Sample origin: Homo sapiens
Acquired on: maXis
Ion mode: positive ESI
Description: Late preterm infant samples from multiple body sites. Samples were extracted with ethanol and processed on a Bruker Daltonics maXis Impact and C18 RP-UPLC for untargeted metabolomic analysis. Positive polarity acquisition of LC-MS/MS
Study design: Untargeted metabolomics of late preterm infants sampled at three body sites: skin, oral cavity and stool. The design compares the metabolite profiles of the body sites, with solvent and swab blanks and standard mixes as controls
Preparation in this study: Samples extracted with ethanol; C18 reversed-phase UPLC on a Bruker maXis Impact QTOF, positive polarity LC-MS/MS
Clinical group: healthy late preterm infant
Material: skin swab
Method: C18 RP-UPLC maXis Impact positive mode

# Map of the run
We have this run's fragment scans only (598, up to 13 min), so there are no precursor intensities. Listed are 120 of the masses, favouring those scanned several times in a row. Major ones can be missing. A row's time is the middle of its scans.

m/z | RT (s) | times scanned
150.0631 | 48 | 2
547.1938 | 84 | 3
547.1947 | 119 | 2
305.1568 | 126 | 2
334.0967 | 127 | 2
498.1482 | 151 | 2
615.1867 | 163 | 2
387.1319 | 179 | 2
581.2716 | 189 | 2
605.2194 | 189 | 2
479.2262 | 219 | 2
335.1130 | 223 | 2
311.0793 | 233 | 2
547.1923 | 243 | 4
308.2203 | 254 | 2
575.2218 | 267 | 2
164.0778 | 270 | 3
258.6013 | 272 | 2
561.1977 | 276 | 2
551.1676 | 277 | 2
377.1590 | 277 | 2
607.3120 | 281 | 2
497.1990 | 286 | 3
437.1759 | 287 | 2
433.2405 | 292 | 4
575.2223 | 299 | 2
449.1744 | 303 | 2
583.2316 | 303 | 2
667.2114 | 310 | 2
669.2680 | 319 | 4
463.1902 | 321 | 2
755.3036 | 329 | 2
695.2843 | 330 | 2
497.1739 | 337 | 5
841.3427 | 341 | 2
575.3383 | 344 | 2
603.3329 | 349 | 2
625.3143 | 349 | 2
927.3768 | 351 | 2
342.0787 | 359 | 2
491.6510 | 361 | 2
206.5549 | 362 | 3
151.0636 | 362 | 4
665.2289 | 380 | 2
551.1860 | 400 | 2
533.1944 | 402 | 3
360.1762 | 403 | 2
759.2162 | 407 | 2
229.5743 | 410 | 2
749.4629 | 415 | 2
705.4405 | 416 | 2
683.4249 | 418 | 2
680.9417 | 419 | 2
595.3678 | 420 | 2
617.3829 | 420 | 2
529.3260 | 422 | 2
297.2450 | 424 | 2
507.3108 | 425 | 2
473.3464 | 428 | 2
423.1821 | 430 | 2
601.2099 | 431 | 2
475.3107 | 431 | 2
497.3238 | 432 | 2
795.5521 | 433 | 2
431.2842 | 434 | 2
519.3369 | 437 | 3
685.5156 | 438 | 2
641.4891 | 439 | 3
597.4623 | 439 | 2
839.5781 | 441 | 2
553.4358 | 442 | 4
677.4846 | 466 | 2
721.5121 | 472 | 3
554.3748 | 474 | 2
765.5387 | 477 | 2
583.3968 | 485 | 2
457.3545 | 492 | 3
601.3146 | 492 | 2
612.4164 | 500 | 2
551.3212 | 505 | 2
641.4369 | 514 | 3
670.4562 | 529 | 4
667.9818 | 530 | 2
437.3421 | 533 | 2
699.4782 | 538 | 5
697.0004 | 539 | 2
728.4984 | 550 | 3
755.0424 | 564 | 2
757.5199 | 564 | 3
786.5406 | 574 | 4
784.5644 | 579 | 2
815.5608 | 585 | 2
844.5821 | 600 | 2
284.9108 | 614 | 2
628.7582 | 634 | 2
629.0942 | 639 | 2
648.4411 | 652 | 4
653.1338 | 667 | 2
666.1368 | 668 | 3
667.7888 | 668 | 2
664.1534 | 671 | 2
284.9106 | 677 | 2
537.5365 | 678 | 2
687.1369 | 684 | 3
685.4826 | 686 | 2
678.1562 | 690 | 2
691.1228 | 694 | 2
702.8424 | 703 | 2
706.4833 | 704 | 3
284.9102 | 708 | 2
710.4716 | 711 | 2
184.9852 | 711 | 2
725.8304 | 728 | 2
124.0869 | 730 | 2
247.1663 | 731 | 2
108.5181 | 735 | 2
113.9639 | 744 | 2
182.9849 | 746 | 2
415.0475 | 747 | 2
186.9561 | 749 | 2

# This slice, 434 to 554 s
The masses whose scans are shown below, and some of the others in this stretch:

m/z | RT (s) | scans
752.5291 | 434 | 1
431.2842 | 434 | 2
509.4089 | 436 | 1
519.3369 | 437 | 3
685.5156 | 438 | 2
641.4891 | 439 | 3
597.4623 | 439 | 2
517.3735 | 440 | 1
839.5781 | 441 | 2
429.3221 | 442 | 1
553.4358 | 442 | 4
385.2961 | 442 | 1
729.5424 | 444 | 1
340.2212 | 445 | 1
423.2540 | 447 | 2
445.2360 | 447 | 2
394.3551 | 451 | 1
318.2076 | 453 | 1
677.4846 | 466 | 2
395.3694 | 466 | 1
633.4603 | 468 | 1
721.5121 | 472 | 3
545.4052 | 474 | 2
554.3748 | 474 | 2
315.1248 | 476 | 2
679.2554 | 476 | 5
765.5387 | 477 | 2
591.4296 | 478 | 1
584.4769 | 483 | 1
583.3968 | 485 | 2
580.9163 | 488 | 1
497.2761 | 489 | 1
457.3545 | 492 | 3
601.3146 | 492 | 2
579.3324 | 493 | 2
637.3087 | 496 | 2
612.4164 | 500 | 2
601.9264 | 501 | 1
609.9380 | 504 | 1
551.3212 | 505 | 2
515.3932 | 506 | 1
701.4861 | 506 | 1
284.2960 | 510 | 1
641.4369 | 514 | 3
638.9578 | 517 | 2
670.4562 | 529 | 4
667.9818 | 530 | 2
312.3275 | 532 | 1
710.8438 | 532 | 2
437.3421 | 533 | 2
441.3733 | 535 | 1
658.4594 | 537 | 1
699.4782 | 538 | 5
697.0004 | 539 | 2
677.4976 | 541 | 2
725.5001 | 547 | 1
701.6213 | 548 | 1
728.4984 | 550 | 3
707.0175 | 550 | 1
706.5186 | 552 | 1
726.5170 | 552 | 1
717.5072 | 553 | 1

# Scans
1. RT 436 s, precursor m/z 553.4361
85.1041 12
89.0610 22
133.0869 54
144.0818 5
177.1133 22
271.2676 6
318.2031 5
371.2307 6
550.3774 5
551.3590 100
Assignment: Tentative composition C29H61O9+.

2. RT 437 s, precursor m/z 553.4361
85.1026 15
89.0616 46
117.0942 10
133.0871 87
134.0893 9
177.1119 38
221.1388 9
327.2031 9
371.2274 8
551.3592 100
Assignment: Likely formula C29H60O9 ([M+H]+, ion C29H61O9+). (p = 0.85). Class: Organooxygen compounds. This scan alone may not settle the call.
Annotated peaks:
- 371.2274 C16H35O9+
- 327.2031 C14H31O8+
- 221.1388 C10H21O5+
- 177.1119 C8H17O4+
- 133.0871 C6H13O3+
- 89.0616 C4H9O2+
- 85.1026 C6H13+
Chance of each structure for C29H60O9 [M+H]+:
- CCCCCCCCCCCCCOCCOCCOCCOCCOCCOCCOCCOCCO (0.19)
- not listed (0.81)

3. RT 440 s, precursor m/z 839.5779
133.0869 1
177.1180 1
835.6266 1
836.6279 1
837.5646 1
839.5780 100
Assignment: Tentative composition C41H84NaO15+. This scan alone may not settle the call.

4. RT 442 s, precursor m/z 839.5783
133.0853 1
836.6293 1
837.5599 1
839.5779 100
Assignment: Tentative composition C41H84NaO15+. This scan alone may not settle the call.

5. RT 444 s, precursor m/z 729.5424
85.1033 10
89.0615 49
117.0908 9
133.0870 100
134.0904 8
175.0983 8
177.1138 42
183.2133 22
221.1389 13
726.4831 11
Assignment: Tentative composition C37H77O13+. This ion alone may not settle the call. (p = 0.82).
Annotated peaks:
- 221.1389 C10H21O5+
- 177.1138 C8H17O4+
- 175.0983 C8H15O4+
- 133.0870 C6H13O3+
- 117.0908 C6H13O2+
- 89.0615 C4H9O2+

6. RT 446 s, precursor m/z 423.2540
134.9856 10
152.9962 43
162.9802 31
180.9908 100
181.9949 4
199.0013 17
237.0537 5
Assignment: Tentatively dibutyl 2-dibutoxyphosphorylbutanedioate, CCCCOC(=O)CC(C(=O)OCCCC)P(=O)(OCCCC)OCCCC (C20H39O7P, [M+H]+). This scan alone may not settle the call. (p = 0.53).
Annotated peaks:
- 237.0537 C8H14O6P+
- 180.9908 C4H6O6P+
- 162.9802 C4H4O5P+
- 152.9962 C3H6O5P+
- 134.9856 C3H4O4P+
Chance of each structure for C20H39O7P [M+H]+:
- dibutyl 2-dibutoxyphosphorylbutanedioate, CCCCOC(=O)CC(C(=O)OCCCC)P(=O)(OCCCC)OCCCC (0.53)
- not listed (0.47)

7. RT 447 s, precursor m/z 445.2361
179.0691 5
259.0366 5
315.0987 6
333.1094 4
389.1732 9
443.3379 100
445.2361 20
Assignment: Appears at about the same time as scan 6, and the two masses fit one molecule, C20H39O7P, as [M+H]+ there and [M+Na]+ here. That would make the ion C20H39NaO7P+.

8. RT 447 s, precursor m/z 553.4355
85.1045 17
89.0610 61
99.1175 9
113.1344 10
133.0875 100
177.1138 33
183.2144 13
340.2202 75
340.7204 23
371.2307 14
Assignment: Likely formula C29H60O9 ([M+H]+, ion C29H61O9+). (p = 0.86). Class: Organooxygen compounds. This scan alone may not settle the call.
Annotated peaks:
- 371.2307 C16H35O9+
- 177.1138 C8H17O4+
- 133.0875 C6H13O3+
- 113.1344 C8H17+
- 99.1175 C7H15+
- 89.0610 C4H9O2+
Chance of each structure for C29H60O9 [M+H]+:
- CCCCCCCCCCCCCOCCOCCOCCOCCOCCOCCOCCOCCO (0.19)
- not listed (0.81)

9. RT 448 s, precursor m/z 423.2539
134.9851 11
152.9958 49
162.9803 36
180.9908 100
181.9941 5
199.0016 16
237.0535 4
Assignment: Tentatively dibutyl 2-dibutoxyphosphorylbutanedioate, CCCCOC(=O)CC(C(=O)OCCCC)P(=O)(OCCCC)OCCCC (C20H39O7P, [M+H]+). This scan alone may not settle the call. (p = 0.56).
Annotated peaks:
- 237.0535 C8H14O6P+
- 180.9908 C4H6O6P+
- 162.9803 C4H4O5P+
- 152.9958 C3H6O5P+
- 134.9851 C3H4O4P+
Chance of each structure for C20H39O7P [M+H]+:
- dibutyl 2-dibutoxyphosphorylbutanedioate, CCCCOC(=O)CC(C(=O)OCCCC)P(=O)(OCCCC)OCCCC (0.56)
- not listed (0.44)

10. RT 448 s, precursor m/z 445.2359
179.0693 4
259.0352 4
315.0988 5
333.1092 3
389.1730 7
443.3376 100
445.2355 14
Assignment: Comes out with scan 6, and together they fit one molecule, C20H39O7P, as [M+H]+ there and [M+Na]+ here. That would make the ion C20H39NaO7P+.

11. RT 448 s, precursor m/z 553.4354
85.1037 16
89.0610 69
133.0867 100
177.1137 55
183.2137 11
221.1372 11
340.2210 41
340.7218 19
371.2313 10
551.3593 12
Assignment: Likely formula C29H60O9 ([M+H]+, ion C29H61O9+). (p = 0.85). Class: Organooxygen compounds. This scan alone may not settle the call.
Annotated peaks:
- 371.2313 C16H35O9+
- 221.1372 C10H21O5+
- 177.1137 C8H17O4+
- 133.0867 C6H13O3+
- 89.0610 C4H9O2+
Chance of each structure for C29H60O9 [M+H]+:
- CCCCCCCCCCCCCOCCOCCOCCOCCOCCOCCOCCOCCO (0.19)
- not listed (0.81)

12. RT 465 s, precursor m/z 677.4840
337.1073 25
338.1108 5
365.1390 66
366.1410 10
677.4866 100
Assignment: Tentative composition C34H70NaO11+. This ion alone may not settle the call.

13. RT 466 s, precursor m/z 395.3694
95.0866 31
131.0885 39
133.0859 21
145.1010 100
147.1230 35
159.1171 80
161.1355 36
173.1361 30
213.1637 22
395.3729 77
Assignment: Tentative composition C29H47+. (p = 0.90). Class: Steroids and steroid derivatives. This scan alone may not settle the call.
Annotated peaks:
- 213.1637 C16H21+
- 159.1171 C12H15+
- 145.1010 C11H13+
- 95.0866 C7H11+

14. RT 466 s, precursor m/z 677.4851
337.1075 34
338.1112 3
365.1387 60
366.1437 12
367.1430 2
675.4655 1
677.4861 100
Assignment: Tentative composition C34H70NaO11+. This ion alone may not settle the call.

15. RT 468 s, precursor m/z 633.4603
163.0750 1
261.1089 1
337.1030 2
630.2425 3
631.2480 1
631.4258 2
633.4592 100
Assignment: Tentative composition C32H66NaO10+. This ion alone may not settle the call.

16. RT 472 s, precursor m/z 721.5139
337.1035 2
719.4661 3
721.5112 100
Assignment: Tentative composition C36H74NaO12+. This ion alone may not settle the call.

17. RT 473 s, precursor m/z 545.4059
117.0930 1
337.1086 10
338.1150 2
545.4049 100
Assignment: Tentative composition C28H58NaO8+. This ion alone may not settle the call.

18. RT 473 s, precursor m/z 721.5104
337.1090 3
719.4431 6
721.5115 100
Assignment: Tentative composition C36H74NaO12+. This ion alone may not settle the call.

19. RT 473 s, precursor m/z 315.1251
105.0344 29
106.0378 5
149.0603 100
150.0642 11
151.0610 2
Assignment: [M+H]+ of C18H18O5; probably Diethylene glycol dibenzoate, O=C(OCCOCCOC(=O)c1ccccc1)c1ccccc1 or a near isomer. (p = 0.89).
Annotated peaks:
- 149.0603 C9H9O2+
- 105.0344 C7H5O+
Chance of each structure for C18H18O5 [M+H]+:
- Diethylene glycol dibenzoate, O=C(OCCOCCOC(=O)c1ccccc1)c1ccccc1 (0.45)
- not listed (0.55)

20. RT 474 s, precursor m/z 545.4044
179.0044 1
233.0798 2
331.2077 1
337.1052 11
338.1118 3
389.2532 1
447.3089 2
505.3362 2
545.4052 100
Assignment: Tentative composition C28H58NaO8+. This ion alone may not settle the call.

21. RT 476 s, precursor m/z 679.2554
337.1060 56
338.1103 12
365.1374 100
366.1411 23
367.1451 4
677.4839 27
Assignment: Tentative formulas, best first: C40H39O10+, score 0.13.

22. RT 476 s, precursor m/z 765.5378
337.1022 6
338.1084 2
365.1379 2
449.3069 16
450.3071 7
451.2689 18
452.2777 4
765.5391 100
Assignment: Tentative composition C42H79NaO8P+. This ion alone may not settle the call.

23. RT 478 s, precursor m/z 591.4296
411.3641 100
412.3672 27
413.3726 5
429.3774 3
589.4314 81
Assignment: Ion formula C35H59O7+; adduct and structure open. This scan alone may not settle the call.

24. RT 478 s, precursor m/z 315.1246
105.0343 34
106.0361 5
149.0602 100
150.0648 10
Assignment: [M+H]+ of C18H18O5; probably Diethylene glycol dibenzoate, O=C(OCCOCCOC(=O)c1ccccc1)c1ccccc1 or a near isomer. (p = 0.89).
Annotated peaks:
- 149.0602 C9H9O2+
- 105.0343 C7H5O+
Chance of each structure for C18H18O5 [M+H]+:
- Diethylene glycol dibenzoate, O=C(OCCOCCOC(=O)c1ccccc1)c1ccccc1 (0.42)
- not listed (0.58)

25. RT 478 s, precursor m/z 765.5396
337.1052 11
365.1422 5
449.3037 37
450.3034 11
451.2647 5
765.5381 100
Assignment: Tentative composition C42H79NaO8P+. This ion alone may not settle the call. (p = 0.79)

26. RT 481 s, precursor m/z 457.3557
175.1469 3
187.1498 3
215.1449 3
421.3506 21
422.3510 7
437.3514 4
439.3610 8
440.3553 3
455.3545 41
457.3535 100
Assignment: Tentative composition C30H47O3+. What was isolated is the M+2 isotope of that ion. (p = 0.64)

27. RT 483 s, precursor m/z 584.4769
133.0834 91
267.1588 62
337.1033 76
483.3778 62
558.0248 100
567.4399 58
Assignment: Tentative composition C30H66NO9+. This scan alone may not settle the call.

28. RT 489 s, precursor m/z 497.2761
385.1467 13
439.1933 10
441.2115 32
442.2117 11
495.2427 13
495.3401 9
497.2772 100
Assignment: Ion formula C28H43NaO4P+; adduct and structure open. This ion alone may not settle the call.

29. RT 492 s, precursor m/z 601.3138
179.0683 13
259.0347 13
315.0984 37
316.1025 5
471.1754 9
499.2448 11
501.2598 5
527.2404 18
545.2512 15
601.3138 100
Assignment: Likely formula C28H51O10P ([M+Na]+, ion C28H51NaO10P+). This scan alone may not settle the call. (p = 0.78).
Annotated peaks:
- 601.3138 C28H51NaO10P+ precursor
- 545.2512 C24H43NaO10P+ loss of C4H8
- 527.2404 C24H41NaO9P+ loss of C4H10O
- 471.1754 C20H33NaO9P+
- 179.0683 C8H12NaO3+

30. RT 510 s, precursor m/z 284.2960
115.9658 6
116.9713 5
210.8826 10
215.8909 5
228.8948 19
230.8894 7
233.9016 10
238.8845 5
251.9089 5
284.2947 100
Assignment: Reads as inorganic or metal-containing ion. (p = 0.80)

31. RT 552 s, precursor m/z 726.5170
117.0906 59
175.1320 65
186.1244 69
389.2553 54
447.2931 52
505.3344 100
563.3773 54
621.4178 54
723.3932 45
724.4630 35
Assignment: Tentative formulas, best first: C40H72NO10+, score 0.11.

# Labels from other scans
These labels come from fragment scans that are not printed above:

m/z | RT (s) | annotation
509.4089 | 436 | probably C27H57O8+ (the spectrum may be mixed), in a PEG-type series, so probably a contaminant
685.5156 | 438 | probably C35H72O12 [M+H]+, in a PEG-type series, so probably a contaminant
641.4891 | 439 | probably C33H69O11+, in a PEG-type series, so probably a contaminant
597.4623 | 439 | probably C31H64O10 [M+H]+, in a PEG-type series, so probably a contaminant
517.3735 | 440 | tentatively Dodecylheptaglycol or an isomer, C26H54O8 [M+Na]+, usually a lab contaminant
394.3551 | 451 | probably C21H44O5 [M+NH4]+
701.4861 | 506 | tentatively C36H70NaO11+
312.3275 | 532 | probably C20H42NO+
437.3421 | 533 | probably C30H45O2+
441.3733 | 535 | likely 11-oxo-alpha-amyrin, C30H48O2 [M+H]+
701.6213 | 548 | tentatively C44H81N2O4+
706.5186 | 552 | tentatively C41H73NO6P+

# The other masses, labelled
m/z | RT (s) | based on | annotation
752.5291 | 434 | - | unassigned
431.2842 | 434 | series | probably a PEG-type polymer or detergent, one of a series 44.026 Da apart in neutral mass
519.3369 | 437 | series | probably a PEG-type polymer or detergent, one of a series 44.026 Da apart in neutral mass
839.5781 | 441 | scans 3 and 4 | tentatively C41H84NaO15+
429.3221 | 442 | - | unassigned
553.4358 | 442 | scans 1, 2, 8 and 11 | probably C29H60O9 [M+H]+, in a PEG-type series, so probably a contaminant
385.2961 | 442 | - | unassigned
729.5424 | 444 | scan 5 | tentatively C37H77O13+, in a PEG-type series, so probably a contaminant
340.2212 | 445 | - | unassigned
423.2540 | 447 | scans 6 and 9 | tentatively dibutyl 2-dibutoxyphosphorylbutanedioate, C20H39O7P [M+H]+, usually a lab contaminant
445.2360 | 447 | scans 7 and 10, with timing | probably [M+Na]+ of the molecule that gives 423.2540 (tentatively dibutyl 2-dibutoxyphosphorylbutanedioate), usually a lab contaminant
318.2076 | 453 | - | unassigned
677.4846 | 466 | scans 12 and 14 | tentatively C34H70NaO11+
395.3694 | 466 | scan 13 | tentatively C29H47+
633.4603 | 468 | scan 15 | tentatively C32H66NaO10+
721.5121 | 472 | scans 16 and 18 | tentatively C36H74NaO12+
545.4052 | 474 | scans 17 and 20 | tentatively C28H58NaO8+
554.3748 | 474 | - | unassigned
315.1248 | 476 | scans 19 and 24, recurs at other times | likely Diethylene glycol dibenzoate or an isomer, C18H18O5 [M+H]+, usually a lab contaminant (perhaps background, or a peak's tail)
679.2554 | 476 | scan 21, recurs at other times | unassigned (perhaps background, or a peak's tail)
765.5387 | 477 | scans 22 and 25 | tentatively C42H79NaO8P+
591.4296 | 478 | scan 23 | probably C35H59O7+
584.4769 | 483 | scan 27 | tentatively C30H66NO9+
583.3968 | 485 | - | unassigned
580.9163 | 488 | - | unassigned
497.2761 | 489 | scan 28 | probably C28H43NaO4P+
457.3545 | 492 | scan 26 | perhaps an isotope peak of C30H47O3+
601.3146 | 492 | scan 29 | probably C28H51O10P [M+Na]+
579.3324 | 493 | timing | probably [M+H]+ of the molecule that gives 601.3146 (C28H51O10P)
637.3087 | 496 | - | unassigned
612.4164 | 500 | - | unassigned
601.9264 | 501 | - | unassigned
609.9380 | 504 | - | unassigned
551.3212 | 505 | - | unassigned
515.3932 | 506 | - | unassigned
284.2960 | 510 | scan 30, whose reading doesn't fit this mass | unassigned
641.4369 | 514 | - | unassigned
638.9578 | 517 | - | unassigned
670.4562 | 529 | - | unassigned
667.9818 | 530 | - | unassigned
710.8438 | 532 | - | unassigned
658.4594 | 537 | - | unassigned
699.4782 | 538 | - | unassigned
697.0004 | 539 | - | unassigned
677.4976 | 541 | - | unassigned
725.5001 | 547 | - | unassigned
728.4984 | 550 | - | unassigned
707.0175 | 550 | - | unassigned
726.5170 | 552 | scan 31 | unassigned
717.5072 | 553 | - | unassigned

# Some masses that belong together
- At 447 s, 2 masses probably come from one molecule, tentatively dibutyl 2-dibutoxyphosphorylbutanedioate (C20H39O7P), usually a lab contaminant: 423.2540 [M+H]+ and 445.2360 [M+Na]+.
- At 492 s, 2 masses probably come from one molecule, C28H51O10P: 601.3146 [M+Na]+ and 579.3324 [M+H]+.